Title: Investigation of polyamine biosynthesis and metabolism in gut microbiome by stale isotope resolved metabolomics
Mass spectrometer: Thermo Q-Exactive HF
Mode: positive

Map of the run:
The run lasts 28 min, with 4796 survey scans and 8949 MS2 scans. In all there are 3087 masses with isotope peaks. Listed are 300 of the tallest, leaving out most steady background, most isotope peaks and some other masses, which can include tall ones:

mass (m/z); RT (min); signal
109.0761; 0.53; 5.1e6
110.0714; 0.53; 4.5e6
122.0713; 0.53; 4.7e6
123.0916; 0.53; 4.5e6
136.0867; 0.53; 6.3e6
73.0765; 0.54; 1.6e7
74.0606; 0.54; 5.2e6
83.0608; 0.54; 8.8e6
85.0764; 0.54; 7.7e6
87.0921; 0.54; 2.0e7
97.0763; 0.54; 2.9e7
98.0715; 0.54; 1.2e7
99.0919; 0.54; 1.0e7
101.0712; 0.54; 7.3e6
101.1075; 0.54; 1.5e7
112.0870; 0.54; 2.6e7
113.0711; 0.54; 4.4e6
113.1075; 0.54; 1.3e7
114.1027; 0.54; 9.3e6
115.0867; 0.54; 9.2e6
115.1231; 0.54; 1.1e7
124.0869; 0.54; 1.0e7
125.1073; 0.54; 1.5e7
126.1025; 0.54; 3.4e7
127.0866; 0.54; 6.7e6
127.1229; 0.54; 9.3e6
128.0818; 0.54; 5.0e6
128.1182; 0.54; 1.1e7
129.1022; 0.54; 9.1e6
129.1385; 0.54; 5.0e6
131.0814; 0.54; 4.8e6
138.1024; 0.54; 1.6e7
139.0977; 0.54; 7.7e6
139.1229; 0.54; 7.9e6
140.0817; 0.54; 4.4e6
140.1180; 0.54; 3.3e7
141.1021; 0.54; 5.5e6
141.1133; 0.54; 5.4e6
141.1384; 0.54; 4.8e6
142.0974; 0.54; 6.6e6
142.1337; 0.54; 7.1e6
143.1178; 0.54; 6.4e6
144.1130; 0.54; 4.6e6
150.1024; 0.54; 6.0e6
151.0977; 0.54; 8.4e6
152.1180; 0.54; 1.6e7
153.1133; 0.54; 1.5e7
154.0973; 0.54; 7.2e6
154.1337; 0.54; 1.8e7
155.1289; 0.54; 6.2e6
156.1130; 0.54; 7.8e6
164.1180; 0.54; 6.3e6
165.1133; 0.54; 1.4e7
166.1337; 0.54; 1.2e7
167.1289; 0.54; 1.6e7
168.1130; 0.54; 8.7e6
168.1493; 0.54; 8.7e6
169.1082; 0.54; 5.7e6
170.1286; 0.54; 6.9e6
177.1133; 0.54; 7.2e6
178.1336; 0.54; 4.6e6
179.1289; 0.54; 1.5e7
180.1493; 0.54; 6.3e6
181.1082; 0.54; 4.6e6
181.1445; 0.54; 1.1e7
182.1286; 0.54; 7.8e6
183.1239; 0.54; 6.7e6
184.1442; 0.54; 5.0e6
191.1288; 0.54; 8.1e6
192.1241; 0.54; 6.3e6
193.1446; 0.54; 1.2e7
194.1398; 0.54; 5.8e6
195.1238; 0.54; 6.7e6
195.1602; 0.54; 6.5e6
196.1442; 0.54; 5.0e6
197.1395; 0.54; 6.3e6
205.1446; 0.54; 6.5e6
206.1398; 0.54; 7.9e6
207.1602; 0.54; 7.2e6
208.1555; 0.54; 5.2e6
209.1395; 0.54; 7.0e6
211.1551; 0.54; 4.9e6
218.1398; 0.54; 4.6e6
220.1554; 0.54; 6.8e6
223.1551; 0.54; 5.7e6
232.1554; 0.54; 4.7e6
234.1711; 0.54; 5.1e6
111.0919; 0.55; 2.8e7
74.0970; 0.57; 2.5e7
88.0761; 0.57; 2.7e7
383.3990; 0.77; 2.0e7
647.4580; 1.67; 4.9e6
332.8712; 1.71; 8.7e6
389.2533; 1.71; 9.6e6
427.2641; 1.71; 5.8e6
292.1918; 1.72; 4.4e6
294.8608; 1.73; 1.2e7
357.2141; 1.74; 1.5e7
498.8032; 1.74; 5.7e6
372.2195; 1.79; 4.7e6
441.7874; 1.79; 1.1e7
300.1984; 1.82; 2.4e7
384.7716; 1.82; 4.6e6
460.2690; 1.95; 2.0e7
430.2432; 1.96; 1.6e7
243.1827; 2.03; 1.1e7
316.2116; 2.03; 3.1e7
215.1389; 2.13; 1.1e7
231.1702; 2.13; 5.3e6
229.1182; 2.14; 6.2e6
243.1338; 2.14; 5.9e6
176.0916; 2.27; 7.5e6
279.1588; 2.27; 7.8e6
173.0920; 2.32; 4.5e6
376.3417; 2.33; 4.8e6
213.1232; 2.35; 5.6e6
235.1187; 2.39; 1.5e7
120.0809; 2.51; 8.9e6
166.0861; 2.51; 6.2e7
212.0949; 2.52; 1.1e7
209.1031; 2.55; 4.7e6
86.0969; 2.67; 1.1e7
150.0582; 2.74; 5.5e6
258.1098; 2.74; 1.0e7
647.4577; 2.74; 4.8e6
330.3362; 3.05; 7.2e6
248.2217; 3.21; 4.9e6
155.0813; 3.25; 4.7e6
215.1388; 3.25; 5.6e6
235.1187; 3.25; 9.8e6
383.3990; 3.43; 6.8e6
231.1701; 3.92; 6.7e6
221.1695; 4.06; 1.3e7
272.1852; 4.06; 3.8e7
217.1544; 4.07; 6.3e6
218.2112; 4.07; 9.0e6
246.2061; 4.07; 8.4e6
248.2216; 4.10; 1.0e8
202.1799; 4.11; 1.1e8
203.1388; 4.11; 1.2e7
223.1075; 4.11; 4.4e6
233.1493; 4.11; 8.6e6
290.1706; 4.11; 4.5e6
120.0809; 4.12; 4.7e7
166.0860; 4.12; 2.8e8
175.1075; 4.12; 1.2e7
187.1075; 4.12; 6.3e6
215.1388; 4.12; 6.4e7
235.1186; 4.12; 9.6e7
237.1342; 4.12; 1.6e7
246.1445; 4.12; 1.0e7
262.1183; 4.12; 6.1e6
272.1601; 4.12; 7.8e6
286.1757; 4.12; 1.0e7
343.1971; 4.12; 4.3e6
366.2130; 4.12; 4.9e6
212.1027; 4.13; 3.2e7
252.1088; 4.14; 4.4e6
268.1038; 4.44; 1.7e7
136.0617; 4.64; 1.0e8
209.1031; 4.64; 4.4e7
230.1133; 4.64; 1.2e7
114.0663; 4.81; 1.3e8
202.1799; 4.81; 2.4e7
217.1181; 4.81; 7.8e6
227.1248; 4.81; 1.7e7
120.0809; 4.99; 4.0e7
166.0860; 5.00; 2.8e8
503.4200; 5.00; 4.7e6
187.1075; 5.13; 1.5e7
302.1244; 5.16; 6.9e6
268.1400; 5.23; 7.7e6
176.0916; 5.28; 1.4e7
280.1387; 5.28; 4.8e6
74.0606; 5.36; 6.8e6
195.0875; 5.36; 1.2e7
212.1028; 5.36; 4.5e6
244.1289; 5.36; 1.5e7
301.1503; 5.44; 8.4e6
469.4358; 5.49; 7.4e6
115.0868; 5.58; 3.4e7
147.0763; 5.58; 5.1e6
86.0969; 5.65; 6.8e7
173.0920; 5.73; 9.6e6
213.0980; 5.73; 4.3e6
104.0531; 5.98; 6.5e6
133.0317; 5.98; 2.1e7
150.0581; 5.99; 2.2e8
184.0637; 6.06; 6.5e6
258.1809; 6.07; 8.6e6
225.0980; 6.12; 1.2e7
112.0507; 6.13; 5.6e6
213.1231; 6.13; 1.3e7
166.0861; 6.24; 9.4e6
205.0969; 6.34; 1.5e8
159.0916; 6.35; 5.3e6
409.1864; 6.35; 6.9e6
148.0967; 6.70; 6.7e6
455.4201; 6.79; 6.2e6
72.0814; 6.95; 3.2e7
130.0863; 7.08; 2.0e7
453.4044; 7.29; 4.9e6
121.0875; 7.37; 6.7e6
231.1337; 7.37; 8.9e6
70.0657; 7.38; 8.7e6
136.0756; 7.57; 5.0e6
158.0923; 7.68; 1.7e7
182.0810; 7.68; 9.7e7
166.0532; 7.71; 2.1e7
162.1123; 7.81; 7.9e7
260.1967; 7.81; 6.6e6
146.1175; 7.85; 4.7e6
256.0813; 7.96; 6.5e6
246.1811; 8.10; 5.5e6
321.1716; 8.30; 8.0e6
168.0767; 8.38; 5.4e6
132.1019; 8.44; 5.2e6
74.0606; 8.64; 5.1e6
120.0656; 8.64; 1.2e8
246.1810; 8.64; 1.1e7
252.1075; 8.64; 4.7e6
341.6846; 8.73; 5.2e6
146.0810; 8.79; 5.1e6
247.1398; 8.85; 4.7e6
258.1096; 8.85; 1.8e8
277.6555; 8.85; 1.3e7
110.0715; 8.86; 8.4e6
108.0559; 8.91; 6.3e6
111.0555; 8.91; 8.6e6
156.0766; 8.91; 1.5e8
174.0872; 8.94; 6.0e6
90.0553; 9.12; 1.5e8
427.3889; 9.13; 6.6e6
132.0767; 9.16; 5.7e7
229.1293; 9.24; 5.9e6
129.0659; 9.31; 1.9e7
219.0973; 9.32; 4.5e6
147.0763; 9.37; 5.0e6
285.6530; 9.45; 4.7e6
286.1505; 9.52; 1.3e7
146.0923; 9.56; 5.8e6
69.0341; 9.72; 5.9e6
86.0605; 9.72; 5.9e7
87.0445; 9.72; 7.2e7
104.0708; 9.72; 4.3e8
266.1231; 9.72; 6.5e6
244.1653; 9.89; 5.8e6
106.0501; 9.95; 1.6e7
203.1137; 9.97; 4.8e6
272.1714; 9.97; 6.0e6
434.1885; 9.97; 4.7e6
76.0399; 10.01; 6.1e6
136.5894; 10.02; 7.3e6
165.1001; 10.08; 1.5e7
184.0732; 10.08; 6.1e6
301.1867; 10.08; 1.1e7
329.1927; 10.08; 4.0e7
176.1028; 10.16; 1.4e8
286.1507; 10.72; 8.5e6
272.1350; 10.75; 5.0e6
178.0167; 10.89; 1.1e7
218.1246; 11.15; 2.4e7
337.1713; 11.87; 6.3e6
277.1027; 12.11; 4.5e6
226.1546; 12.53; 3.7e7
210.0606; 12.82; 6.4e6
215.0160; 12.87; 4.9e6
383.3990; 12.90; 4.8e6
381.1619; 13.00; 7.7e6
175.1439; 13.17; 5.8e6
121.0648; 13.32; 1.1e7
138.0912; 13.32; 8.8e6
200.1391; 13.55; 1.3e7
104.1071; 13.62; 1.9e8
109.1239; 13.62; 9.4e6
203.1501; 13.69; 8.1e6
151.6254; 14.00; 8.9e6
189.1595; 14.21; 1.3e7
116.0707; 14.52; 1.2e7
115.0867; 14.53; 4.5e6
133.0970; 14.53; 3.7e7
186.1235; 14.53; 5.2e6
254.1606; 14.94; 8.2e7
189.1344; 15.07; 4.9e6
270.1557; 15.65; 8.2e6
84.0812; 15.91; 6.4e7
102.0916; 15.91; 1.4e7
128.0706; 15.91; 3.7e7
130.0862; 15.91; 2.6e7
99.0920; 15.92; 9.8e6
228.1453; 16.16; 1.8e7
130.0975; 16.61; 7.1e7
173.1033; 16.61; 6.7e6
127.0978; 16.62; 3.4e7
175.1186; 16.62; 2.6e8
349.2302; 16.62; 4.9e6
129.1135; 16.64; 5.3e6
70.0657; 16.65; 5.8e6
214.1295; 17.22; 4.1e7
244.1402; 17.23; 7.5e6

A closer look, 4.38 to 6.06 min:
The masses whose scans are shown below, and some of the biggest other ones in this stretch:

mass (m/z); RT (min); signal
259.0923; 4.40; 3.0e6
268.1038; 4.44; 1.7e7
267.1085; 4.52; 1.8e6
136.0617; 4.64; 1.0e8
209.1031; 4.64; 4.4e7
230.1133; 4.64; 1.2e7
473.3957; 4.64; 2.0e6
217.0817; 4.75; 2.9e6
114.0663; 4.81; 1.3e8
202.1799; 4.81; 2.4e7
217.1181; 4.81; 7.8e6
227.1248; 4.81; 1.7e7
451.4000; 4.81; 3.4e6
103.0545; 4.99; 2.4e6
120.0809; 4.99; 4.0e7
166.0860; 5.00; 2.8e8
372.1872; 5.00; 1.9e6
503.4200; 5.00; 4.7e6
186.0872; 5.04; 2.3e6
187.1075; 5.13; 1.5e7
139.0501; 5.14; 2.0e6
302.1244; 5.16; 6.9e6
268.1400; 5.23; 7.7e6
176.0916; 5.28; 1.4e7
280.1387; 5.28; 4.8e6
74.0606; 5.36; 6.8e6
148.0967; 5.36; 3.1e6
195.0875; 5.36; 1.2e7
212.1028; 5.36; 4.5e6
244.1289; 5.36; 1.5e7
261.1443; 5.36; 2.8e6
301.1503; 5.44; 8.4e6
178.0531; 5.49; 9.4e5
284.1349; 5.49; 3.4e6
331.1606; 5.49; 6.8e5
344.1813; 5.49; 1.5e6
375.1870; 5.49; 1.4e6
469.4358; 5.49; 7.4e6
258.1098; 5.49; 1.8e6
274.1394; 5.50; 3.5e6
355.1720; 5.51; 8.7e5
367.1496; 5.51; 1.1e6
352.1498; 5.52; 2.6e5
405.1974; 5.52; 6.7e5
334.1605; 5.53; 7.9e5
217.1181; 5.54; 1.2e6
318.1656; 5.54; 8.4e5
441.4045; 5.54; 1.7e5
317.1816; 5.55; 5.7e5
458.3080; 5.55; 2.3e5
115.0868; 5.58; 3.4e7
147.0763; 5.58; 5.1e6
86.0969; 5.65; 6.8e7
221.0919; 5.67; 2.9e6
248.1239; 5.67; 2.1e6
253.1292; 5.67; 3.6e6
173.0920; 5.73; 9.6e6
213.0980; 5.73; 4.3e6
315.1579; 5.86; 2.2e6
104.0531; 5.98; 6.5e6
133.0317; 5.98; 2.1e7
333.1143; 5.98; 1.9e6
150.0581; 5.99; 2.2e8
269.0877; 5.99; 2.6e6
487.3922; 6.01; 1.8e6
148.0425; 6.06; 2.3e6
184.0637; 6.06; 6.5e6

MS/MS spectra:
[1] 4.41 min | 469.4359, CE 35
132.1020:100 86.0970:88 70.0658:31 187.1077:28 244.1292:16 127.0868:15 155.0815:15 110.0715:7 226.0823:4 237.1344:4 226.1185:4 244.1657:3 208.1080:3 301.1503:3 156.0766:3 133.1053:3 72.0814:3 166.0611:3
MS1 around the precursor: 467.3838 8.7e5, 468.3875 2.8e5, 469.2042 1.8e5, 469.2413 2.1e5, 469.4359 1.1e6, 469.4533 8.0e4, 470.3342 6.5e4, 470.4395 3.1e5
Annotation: Ion formula probably C28H57N2O3+. Estimated probability 0.87.
Assigned peaks: 187.1077 C8H15N2O3+; 155.0815 C7H11N2O2+; 132.1020 C6H14NO2+; 127.0868 C6H11N2O+; 86.0970 C5H12N+; 70.0658 C4H8N+

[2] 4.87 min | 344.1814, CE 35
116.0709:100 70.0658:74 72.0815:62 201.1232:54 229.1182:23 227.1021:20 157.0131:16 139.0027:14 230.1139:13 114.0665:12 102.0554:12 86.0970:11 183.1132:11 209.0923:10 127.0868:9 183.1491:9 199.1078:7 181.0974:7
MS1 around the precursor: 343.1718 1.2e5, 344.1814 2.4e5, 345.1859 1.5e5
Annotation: Low-mass fragments fit 127.0868 C6H11N2O+, 116.0709 C5H10NO2+, 114.0665 C4H8N3O+, 102.0554 C4H8NO2+, 86.0970 C5H12N+, 72.0815 C4H10N+, 70.0658 C4H8N+. No confident formula. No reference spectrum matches.

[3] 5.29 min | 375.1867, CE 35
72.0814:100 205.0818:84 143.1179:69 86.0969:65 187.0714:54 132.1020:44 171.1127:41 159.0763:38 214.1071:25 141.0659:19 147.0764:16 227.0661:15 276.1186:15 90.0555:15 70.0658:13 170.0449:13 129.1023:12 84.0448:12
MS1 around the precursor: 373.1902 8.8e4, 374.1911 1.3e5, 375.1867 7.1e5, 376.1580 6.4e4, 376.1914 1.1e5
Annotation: Likely formula C15H26N4O7 ([M+H]+, ion C15H27N4O7+). Estimated probability 1.00.
Assigned peaks: 227.0661 C9H11N2O5+; 214.1071 C10H16NO4+; 205.0818 C7H13N2O5+; 187.0714 C7H11N2O4+; 171.1127 C8H15N2O2+; 170.0449 C7H8NO4+; 159.0763 C6H11N2O3+; 147.0764 C5H11N2O3+; 143.1179 C7H15N2O+; 141.0659 C6H9N2O2+; 132.1020 C6H14NO2+; 129.1023 C6H13N2O+; 90.0555 C3H8NO2+; 86.0969 C5H12N+; 84.0448 C4H6NO+; 72.0814 C4H10N+; 70.0658 C4H8N+

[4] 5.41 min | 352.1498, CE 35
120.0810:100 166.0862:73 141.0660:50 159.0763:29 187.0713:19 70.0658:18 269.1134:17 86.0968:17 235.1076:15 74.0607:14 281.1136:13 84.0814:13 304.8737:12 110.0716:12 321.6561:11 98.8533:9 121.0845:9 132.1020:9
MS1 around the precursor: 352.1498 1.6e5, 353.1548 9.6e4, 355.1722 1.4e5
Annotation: Low-mass fragments fit 159.0763 C6H11N2O3+, 141.0660 C6H9N2O2+, 132.1020 C6H14NO2+, 120.0810 C8H10N+, 110.0716 C5H8N3+, 86.0968 C5H12N+, 84.0814 C5H10N+, 74.0607 C3H8NO+, 70.0658 C4H8N+. No confident formula. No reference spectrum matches.

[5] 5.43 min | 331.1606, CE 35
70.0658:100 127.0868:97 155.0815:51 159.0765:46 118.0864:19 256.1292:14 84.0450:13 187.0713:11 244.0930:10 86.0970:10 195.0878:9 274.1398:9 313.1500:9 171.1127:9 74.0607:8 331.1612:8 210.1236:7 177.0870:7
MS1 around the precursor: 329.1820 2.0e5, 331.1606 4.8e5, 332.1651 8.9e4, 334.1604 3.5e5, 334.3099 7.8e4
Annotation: Likely formula C13H22N4O6 ([M+H]+, ion C13H23N4O6+). Estimated probability 0.98. Likely class: Polypeptides.
Assigned peaks: 331.1612 precursor; 274.1398 C11H20N3O5+ (C2H3NO lost); 256.1292 C11H18N3O4+ (C2H5NO2 lost); 244.0930 C9H14N3O5+ (C4H9NO lost); 210.1236 C10H16N3O2+; 187.0713 C7H11N2O4+; 177.0870 C6H13N2O4+; 171.1127 C8H15N2O2+; 159.0765 C6H11N2O3+; 155.0815 C7H11N2O2+; 127.0868 C6H11N2O+; 118.0864 C5H12NO2+; 86.0970 C5H12N+; 84.0450 C4H6NO+; 74.0607 C3H8NO+; 70.0658 C4H8N+

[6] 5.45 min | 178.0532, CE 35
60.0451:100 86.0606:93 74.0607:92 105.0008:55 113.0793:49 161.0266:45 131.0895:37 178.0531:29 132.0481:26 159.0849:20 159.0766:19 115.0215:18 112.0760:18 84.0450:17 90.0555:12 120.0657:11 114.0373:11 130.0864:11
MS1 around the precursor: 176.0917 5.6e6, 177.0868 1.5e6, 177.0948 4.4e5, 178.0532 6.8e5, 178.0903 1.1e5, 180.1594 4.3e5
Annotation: Likely formula C6H11NO3S ([M+H]+, ion C6H12NO3S+). Estimated probability 0.84.
Assigned peaks: 178.0531 precursor; 161.0266 C6H9O3S+ (NH3 lost); 132.0481 C5H10NOS+ (CH2O2 lost); 130.0864 C6H12NO2+ (OS lost); 120.0657 C4H10NO3+ (C2H2S lost); 115.0215 C5H7OS+ (CH5NO2 lost); 114.0373 C5H8NS+ (CH2O2 + H2O lost); 112.0760 C6H10NO+ (H2O2S lost); 105.0008 C3H5O2S+ (C3H7NO lost); 90.0555 C3H8NO2+ (C3H4OS lost); 86.0606 C4H8NO+ (C2H4O2S lost); 84.0450 C4H6NO+ (C2H6O2S lost); 74.0607 C3H8NO+; 60.0451 C2H6NO+

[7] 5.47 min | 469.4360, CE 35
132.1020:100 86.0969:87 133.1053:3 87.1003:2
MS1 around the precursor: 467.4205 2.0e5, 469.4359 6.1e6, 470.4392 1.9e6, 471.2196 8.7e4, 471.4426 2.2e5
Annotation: Ion formula probably C28H57N2O3+. Estimated probability 0.87.
Assigned peaks: 132.1020 C6H14NO2+; 86.0969 C5H12N+

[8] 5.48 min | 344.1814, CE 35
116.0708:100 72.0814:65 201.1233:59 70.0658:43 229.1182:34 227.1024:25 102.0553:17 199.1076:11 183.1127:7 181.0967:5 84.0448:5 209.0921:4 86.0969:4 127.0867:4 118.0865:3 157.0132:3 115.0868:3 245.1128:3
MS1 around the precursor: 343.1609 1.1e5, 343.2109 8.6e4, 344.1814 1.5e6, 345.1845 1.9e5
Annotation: Likely formula C15H25N3O6 ([M+H]+, ion C15H26N3O6+). Estimated probability 0.99. Likely class: Carboxylic acids and derivatives.
Structure candidates for C15H25N3O6 [M+H]+, most likely first: Val-Glu-Pro, CC(C)C(N)C(=O)NC(CCC(=O)O)C(=O)N1CCCC1C(=O)O: 28%; Glu-Val-Pro, CC(C)C(NC(=O)C(N)CCC(=O)O)C(=O)N1CCCC1C(=O)O: 11%; not listed: 61%
Assigned peaks: 229.1182 C10H17N2O4+; 227.1024 C10H15N2O4+; 209.0921 C10H13N2O3+; 201.1233 C9H17N2O3+; 199.1076 C9H15N2O3+; 183.1127 C9H15N2O2+; 181.0967 C9H13N2O2+; 116.0708 C5H10NO2+; 102.0553 C4H8NO2+; 84.0448 C4H6NO+; 72.0814 C4H10N+; 70.0658 C4H8N+

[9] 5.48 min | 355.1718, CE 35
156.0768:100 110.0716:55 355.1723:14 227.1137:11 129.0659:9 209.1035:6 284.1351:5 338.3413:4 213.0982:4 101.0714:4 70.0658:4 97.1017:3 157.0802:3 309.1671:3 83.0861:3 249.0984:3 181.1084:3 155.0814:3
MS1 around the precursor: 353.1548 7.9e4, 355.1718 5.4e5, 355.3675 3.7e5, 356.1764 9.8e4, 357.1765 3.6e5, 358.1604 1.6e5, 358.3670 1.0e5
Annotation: Likely formula C14H22N6O5 ([M+H]+, ion C14H23N6O5+). Estimated probability 0.99. Likely class: Polypeptides.
Structure candidates for C14H22N6O5 [M+H]+, most likely first: CC(N)C(=O)NCC(=O)NC(C)C(=O)NC(Cc1cnc[nH]1)C(=O)O (in silico): 12%; not listed: 88%
Assigned peaks: 355.1723 precursor; 284.1351 C11H18N5O4+ (C3H5NO lost); 227.1137 C9H15N4O3+; 209.1035 C9H13N4O2+; 156.0768 C6H10N3O2+; 129.0659 C5H9N2O2+; 110.0716 C5H8N3+

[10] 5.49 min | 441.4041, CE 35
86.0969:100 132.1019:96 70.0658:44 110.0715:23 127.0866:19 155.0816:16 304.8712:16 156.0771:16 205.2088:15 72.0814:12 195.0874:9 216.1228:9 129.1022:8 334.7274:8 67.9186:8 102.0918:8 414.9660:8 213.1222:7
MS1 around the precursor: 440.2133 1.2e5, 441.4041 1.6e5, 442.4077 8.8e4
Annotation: Ion formula probably C26H53N2O3+. Estimated probability 0.65. Likely class: Carboxylic acids and derivatives.
Assigned peaks: 155.0816 C7H11N2O2+; 132.1019 C6H14NO2+; 129.1022 C6H13N2O+; 127.0866 C6H11N2O+; 102.0918 C5H12NO+; 86.0969 C5H12N+; 72.0814 C4H10N+; 70.0658 C4H8N+

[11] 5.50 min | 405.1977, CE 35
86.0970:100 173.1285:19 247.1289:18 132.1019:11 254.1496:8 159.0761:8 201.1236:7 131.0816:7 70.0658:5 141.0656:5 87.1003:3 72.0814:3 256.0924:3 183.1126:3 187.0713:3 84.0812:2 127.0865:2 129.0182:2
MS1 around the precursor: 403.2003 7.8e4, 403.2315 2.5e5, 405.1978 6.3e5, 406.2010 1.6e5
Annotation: Likely formula C16H28N4O8 ([M+H]+, ion C16H29N4O8+). Estimated probability 0.91. Likely class: Polypeptides.
Assigned peaks: 254.1496 C12H20N3O3+; 247.1289 C10H19N2O5+; 201.1236 C9H17N2O3+; 173.1285 C8H17N2O2+; 159.0761 C6H11N2O3+; 141.0656 C6H9N2O2+; 132.1019 C6H14NO2+; 131.0816 C5H11N2O2+; 86.0970 C5H12N+; 70.0658 C4H8N+

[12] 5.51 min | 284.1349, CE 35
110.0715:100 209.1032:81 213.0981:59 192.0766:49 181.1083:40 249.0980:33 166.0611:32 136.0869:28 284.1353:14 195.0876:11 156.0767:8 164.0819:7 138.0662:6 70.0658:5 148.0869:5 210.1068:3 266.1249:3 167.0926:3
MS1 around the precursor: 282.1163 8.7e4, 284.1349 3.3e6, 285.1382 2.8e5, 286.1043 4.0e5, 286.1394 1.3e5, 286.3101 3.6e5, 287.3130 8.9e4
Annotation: Tentatively CC(N)C(=O)NC(Cc1cnc[nH]1)C(=O)NCC(=O)O or a related isomer (C11H17N5O4, [M+H]+). Estimated probability 0.63.
Assigned peaks: 284.1353 precursor; 249.0980 C11H13N4O3+ (H2O + NH3 lost); 213.0981 C8H13N4O3+ (C3H5NO lost); 209.1032 C9H13N4O2+ (C2H5NO2 lost); 195.0876 C8H11N4O2+ (C3H7NO2 lost); 192.0766 C9H10N3O2+ (C2H8N2O2 lost); 181.1083 C8H13N4O+; 166.0611 C7H8N3O2+; 164.0819 C8H10N3O+; 156.0767 C6H10N3O2+; 148.0869 C8H10N3+; 138.0662 C6H8N3O+; 136.0869 C7H10N3+; 110.0715 C5H8N3+; 70.0658 C4H8N+

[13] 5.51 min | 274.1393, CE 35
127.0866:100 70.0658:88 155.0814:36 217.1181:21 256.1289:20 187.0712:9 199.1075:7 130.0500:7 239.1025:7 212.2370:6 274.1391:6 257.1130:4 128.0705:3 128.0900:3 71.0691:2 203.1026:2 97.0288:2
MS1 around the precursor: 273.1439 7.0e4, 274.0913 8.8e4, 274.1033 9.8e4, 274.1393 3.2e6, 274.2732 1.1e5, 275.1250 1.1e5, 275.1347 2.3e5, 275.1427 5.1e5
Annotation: Tentatively Gly-Pro-Thr, CC(O)C(NC(=O)C1CCCN1C(=O)CN)C(=O)O or a related isomer (C11H19N3O5, [M+H]+). Estimated probability 0.51.
Structure candidates for C11H19N3O5 [M+H]+, most likely first: Gly-Pro-Thr, CC(O)C(NC(=O)C1CCCN1C(=O)CN)C(=O)O: 38%; not listed: 62%
Assigned peaks: 274.1391 precursor; 256.1289 C11H18N3O4+ (H2O lost); 239.1025 C11H15N2O4+ (H2O + NH3 lost); 217.1181 C9H17N2O4+ (C2H3NO lost); 199.1075 C9H15N2O3+ (C2H5NO2 lost); 187.0712 C7H11N2O4+ (C4H9NO lost); 155.0814 C7H11N2O2+; 130.0500 C5H8NO3+; 127.0866 C6H11N2O+; 70.0658 C4H8N+

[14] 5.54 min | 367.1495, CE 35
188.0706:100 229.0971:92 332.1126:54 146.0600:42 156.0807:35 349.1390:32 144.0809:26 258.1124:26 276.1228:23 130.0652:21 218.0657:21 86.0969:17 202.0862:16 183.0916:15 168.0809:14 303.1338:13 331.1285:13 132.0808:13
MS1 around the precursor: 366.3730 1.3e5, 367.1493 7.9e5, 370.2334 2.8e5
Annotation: Formula C17H22N2O7, ion [M+H]+. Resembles 1-beta-D-Glucopyranosyl-L-tryptophan (NC(Cc1cn(C2OC(CO)C(O)C(O)C2O)c2ccccc12)C(=O)O) but not peak for peak; possibly an isomer.
Assigned peaks: 332.1126 C17H18NO6+ (H2O + NH3 lost); 303.1338 C16H19N2O4+ (CH2O2 + H2O lost); 276.1228 C15H18NO4+ (C2H5NO3 lost); 258.1124 C15H16NO3+; 229.0971 C13H13N2O2+; 218.0657 C8H12NO6+; 202.0862 C12H12NO2+; 188.0706 C11H10NO2+; 183.0916 C12H11N2+; 168.0809 C12H10N+; 156.0807 C11H10N+; 146.0600 C9H8NO+; 144.0809 C10H10N+; 132.0808 C9H10N+; 130.0652 C9H8N+

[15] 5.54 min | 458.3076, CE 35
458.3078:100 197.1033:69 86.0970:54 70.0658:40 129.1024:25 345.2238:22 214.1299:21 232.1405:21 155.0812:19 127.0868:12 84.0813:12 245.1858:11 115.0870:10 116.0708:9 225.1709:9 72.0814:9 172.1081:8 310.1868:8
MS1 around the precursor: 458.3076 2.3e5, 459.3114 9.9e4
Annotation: Likely formula C20H39N7O5 ([M+H]+, ion C20H40N7O5+). Estimated probability 0.84.
Assigned peaks: 458.3078 precursor; 245.1858 C12H25N2O3+; 232.1405 C8H18N5O3+; 225.1709 C11H21N4O+; 214.1299 C8H16N5O2+; 197.1033 C8H13N4O2+; 172.1081 C7H14N3O2+; 155.0812 C7H11N2O2+; 129.1024 C6H13N2O+; 127.0868 C6H11N2O+; 116.0708 C5H10NO2+; 115.0870 C5H11N2O+; 86.0970 C5H12N+; 84.0813 C5H10N+; 72.0814 C4H10N+; 70.0658 C4H8N+

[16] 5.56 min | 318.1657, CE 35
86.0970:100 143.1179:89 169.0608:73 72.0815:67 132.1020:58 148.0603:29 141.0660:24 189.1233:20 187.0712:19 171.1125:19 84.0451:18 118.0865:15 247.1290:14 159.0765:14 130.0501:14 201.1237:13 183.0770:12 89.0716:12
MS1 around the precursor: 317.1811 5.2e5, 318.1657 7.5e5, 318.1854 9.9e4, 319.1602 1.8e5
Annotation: Likely formula C13H23N3O6 ([M+H]+, ion C13H24N3O6+). Estimated probability 0.97.
Assigned peaks: 247.1290 C10H19N2O5+ (C3H5NO lost); 201.1237 C9H17N2O3+; 189.1233 C8H17N2O3+; 187.0712 C7H11N2O4+; 183.0770 C8H11N2O3+; 171.1125 C8H15N2O2+; 169.0608 C7H9N2O3+; 159.0765 C6H11N2O3+; 148.0603 C5H10NO4+; 143.1179 C7H15N2O+; 141.0660 C6H9N2O2+; 132.1020 C6H14NO2+; 130.0501 C5H8NO3+; 118.0865 C5H12NO2+; 89.0716 C3H9N2O+; 86.0970 C5H12N+; 84.0451 C4H6NO+; 72.0815 C4H10N+

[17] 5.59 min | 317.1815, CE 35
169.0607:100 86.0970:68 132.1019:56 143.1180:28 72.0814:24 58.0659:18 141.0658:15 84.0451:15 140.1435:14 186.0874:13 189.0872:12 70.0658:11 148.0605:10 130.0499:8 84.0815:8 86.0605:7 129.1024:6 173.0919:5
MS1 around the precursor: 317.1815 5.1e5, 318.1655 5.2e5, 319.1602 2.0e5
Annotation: Likely formula C13H24N4O5 ([M+H]+, ion C13H25N4O5+). Estimated probability 0.85.
Assigned peaks: 189.0872 C7H13N2O4+; 186.0874 C7H12N3O3+; 173.0919 C7H13N2O3+; 169.0607 C7H9N2O3+; 148.0605 C5H10NO4+; 143.1180 C7H15N2O+; 141.0658 C6H9N2O2+; 140.1435 C9H18N+; 132.1019 C6H14NO2+; 130.0499 C5H8NO3+; 129.1024 C6H13N2O+; 86.0970 C5H12N+; 86.0605 C4H8NO+; 84.0815 C5H10N+; 84.0451 C4H6NO+; 72.0814 C4H10N+; 70.0658 C4H8N+; 58.0659 C3H8N+

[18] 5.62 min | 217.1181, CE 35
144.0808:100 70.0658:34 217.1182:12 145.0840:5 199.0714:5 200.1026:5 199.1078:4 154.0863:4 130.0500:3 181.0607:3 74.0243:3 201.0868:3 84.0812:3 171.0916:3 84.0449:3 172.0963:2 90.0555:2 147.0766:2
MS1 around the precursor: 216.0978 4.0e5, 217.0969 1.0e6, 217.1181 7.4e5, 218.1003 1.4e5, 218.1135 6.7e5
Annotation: Likely formula C9H16N2O4 ([M+H]+, ion C9H17N2O4+). Some main peaks are unassigned, so the spectrum may be mixed. The spectrum may be mixed.

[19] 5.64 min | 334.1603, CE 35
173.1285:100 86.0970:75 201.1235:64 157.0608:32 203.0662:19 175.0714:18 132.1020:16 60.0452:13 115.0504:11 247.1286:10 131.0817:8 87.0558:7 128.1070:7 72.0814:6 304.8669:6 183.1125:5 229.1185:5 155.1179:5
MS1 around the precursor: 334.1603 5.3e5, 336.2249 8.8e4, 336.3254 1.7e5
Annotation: Tentatively Ser-Asp-Ile, CCC(C)C(NC(=O)C(CC(=O)O)NC(=O)C(N)CO)C(=O)O or a related isomer (C13H23N3O7, [M+H]+). Estimated probability 0.51.
Assigned peaks: 247.1286 C10H19N2O5+ (C3H5NO2 lost); 229.1185 C10H17N2O4+; 203.0662 C7H11N2O5+; 201.1235 C9H17N2O3+; 183.1125 C9H15N2O2+; 175.0714 C6H11N2O4+; 173.1285 C8H17N2O2+; 157.0608 C6H9N2O3+; 155.1179 C8H15N2O+; 132.1020 C6H14NO2+; 131.0817 C5H11N2O2+; 128.1070 C7H14NO+; 115.0504 C4H7N2O2+; 87.0558 C3H7N2O+; 86.0970 C5H12N+; 72.0814 C4H10N+; 60.0452 C2H6NO+

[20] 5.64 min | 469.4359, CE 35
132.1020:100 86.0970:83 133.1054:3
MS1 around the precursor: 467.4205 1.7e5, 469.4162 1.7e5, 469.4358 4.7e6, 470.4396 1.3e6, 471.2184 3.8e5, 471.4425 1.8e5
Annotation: Ion formula probably C28H57N2O3+. Estimated probability 0.87.
Assigned peaks: 132.1020 C6H14NO2+; 86.0970 C5H12N+

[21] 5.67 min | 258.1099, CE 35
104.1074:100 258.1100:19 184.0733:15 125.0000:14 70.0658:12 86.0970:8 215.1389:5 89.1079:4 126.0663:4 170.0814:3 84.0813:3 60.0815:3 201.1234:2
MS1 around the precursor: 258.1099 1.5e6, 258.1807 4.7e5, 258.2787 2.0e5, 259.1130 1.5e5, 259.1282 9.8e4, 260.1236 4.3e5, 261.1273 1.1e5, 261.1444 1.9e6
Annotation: Level 2: Glycero-3-phosphocholine | C8H21NO6P | [M]+ | C[N+](C)(C)CCOP(=O)(O)OCC(O)CO.
Assigned peaks: 258.1100 precursor; 184.0733 C5H15NO4P+ (C3H6O2 lost); 125.0000 C2H6O4P+; 104.1074 C5H14NO+; 86.0970 C5H12N+; 60.0815 C3H10N+

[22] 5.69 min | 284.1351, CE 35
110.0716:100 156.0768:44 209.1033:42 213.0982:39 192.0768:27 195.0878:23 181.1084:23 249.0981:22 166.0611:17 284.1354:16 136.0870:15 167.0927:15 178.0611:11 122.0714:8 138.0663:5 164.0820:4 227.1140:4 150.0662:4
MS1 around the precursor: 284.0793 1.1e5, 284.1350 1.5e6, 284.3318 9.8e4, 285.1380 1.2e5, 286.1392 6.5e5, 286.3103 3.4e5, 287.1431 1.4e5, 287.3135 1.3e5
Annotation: Tentatively CC(N)C(=O)NC(Cc1cnc[nH]1)C(=O)NCC(=O)O or a related isomer (C11H17N5O4, [M+H]+). Estimated probability 0.62.
Assigned peaks: 284.1354 precursor; 249.0981 C11H13N4O3+ (H2O + NH3 lost); 227.1140 C9H15N4O3+ (C2H3NO lost); 213.0982 C8H13N4O3+ (C3H5NO lost); 209.1033 C9H13N4O2+ (C2H5NO2 lost); 195.0878 C8H11N4O2+ (C3H7NO2 lost); 192.0768 C9H10N3O2+ (C2H8N2O2 lost); 181.1084 C8H13N4O+; 178.0611 C8H8N3O2+; 167.0927 C7H11N4O+; 166.0611 C7H8N3O2+; 164.0820 C8H10N3O+; 156.0768 C6H10N3O2+; 138.0663 C6H8N3O+; 136.0870 C7H10N3+; 122.0714 C6H8N3+; 110.0716 C5H8N3+

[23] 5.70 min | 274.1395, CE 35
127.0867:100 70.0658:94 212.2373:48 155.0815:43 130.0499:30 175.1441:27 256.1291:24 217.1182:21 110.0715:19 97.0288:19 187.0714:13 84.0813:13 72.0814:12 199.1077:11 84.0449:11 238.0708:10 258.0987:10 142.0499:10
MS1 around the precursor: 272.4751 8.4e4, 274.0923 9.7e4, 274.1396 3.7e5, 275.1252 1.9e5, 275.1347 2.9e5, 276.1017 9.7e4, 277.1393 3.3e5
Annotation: Likely formula C11H19N3O5 ([M+H]+, ion C11H20N3O5+). Estimated probability 0.96.
Structure candidates for C11H19N3O5 [M+H]+, most likely first: Gly-Pro-Thr, CC(O)C(NC(=O)C1CCCN1C(=O)CN)C(=O)O: 38%; not listed: 62%
Assigned peaks: 256.1291 C11H18N3O4+ (H2O lost); 217.1182 C9H17N2O4+ (C2H3NO lost); 199.1077 C9H15N2O3+ (C2H5NO2 lost); 187.0714 C7H11N2O4+ (C4H9NO lost); 175.1441 C8H19N2O2+ (C3HNO3 lost); 155.0815 C7H11N2O2+; 142.0499 C6H8NO3+; 130.0499 C5H8NO3+; 127.0867 C6H11N2O+; 110.0715 C5H8N3+; 97.0288 C5H5O2+; 84.0813 C5H10N+; 84.0449 C4H6NO+; 72.0814 C4H10N+; 70.0658 C4H8N+

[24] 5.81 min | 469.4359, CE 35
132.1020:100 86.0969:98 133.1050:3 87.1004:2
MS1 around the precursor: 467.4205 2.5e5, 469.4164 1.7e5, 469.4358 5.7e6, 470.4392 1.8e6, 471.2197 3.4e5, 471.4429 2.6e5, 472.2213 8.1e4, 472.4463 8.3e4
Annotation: Ion formula probably C28H57N2O3+. Estimated probability 0.87. Likely class: Carboxylic acids and derivatives.
Assigned peaks: 132.1020 C6H14NO2+; 86.0969 C5H12N+

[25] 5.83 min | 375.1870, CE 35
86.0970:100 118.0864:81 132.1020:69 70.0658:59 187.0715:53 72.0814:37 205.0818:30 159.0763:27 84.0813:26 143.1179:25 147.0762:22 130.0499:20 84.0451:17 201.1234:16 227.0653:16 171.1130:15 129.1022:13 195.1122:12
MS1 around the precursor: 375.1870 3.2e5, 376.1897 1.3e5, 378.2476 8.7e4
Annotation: Low-mass fragments fit 171.1130 C8H15N2O2+, 159.0763 C6H11N2O3+, 147.0762 C5H11N2O3+, 143.1179 C7H15N2O+, 132.1020 C6H14NO2+, 130.0499 C5H8NO3+, 129.1022 C6H13N2O+, 118.0864 C5H12NO2+, 86.0970 C5H12N+, 84.0813 C5H10N+, 84.0451 C4H6NO+, 72.0814 C4H10N+, 70.0658 C4H8N+. No confident formula. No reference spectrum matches.

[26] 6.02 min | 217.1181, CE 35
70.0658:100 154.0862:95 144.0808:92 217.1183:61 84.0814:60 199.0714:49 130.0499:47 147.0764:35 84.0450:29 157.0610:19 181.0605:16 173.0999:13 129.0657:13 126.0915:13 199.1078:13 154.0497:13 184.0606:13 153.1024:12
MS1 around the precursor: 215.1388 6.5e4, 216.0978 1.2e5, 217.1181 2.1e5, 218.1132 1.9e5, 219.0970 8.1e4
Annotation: Likely formula C9H16N2O4 ([M+H]+, ion C9H17N2O4+). Estimated probability 0.86. Likely class: Carboxylic acids and derivatives.
Assigned peaks: 217.1183 precursor; 199.1078 C9H15N2O3+ (H2O lost); 157.0610 C6H9N2O3+ (C3H8O lost); 154.0862 C8H12NO2+ (CH5NO2 lost); 154.0497 C7H8NO3+; 153.1024 C8H13N2O+ (CH2O2 + H2O lost); 147.0764 C5H11N2O3+ (C4H6O lost); 130.0499 C5H8NO3+ (C4H9NO lost); 129.0657 C5H9N2O2+ (C4H8O2 lost); 126.0915 C7H12NO+ (C2H5NO3 lost); 84.0814 C5H10N+; 84.0450 C4H6NO+; 70.0658 C4H8N+

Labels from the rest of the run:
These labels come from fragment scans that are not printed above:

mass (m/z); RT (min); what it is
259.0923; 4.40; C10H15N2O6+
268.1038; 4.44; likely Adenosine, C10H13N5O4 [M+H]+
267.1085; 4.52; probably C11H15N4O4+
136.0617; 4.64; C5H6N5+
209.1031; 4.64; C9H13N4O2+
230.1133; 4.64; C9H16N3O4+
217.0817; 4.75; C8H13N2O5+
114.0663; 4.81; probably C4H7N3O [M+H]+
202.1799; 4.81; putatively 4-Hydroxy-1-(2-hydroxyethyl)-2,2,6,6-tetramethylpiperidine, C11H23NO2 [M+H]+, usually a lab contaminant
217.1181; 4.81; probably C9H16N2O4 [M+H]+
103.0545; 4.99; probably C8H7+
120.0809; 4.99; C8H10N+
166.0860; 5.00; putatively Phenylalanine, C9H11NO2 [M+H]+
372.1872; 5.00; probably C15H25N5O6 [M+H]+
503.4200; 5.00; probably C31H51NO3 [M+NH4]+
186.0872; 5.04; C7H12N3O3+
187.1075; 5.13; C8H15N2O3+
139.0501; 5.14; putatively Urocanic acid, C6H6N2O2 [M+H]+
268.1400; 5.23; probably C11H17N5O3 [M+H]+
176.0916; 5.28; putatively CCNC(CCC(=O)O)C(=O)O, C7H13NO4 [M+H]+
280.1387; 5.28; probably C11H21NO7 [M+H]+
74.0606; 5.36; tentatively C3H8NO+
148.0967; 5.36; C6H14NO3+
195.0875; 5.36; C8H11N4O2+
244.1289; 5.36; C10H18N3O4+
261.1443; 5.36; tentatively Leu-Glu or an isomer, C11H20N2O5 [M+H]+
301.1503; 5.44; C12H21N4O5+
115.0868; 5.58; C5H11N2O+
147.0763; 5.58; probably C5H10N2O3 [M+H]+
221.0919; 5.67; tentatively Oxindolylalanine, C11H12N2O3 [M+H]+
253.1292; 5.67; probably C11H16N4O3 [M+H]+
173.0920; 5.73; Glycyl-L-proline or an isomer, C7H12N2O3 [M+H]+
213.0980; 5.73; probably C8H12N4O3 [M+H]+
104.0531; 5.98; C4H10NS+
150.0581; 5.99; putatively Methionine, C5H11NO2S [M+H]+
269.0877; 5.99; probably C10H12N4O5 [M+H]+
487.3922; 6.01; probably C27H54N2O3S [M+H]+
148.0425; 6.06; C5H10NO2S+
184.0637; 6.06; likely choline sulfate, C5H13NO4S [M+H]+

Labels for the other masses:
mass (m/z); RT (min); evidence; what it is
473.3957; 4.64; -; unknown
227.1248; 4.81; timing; probably [2M+H]+ of the molecule that gives 114.0663 (C4H7N3O)
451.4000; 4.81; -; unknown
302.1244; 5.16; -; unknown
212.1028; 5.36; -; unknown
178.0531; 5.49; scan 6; probably C6H11NO3S [M+H]+
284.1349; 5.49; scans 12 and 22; tentatively CC(N)C(=O)NC(Cc1cnc[nH]1)C(=O)NCC(=O)O or an isomer, C11H17N5O4 [M+H]+
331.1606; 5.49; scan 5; probably C13H22N4O6 [M+H]+
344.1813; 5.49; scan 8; probably C15H25N3O6 [M+H]+
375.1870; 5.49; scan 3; probably C15H26N4O7 [M+H]+
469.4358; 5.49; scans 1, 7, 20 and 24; tentatively C28H57N2O3+
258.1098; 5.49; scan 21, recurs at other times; putatively Glycero-3-phosphocholine, C8H21NO6P [M]+ (perhaps background, or a peak's tail)
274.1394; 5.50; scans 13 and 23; tentatively Gly-Pro-Thr or an isomer, C11H19N3O5 [M+H]+
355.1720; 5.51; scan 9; probably C14H22N6O5 [M+H]+
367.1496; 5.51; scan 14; tentatively 1-beta-D-Glucopyranosyl-L-tryptophan or an isomer, C17H22N2O7 [M+H]+
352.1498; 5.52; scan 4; unknown
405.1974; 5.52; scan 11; probably C16H28N4O8 [M+H]+
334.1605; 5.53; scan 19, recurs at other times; tentatively Ser-Asp-Ile or an isomer, C13H23N3O7 [M+H]+ (perhaps background, or a peak's tail)
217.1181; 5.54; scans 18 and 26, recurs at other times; probably C9H16N2O4 [M+H]+ (the spectrum may be mixed) (perhaps background, or a peak's tail)
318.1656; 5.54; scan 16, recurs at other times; probably C13H23N3O6 [M+H]+ (perhaps background, or a peak's tail)
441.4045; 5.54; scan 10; tentatively C26H53N2O3+
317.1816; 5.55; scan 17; probably C13H24N4O5 [M+H]+
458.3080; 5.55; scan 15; probably C20H39N7O5 [M+H]+
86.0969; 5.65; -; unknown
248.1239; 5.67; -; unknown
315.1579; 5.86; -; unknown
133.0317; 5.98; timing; probably [M+H-NH3]+ of the molecule that gives 150.0581 (putatively Methionine)
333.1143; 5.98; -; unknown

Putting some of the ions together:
- At 4.81 min, 2 masses probably come from one molecule, C4H7N3O: 114.0663 [M+H]+ and 227.1248 [2M+H]+.
- At 5.99 min, 2 masses probably come from one molecule, putatively Methionine (C5H11NO2S): 150.0581 [M+H]+ and 133.0317 [M+H-NH3]+.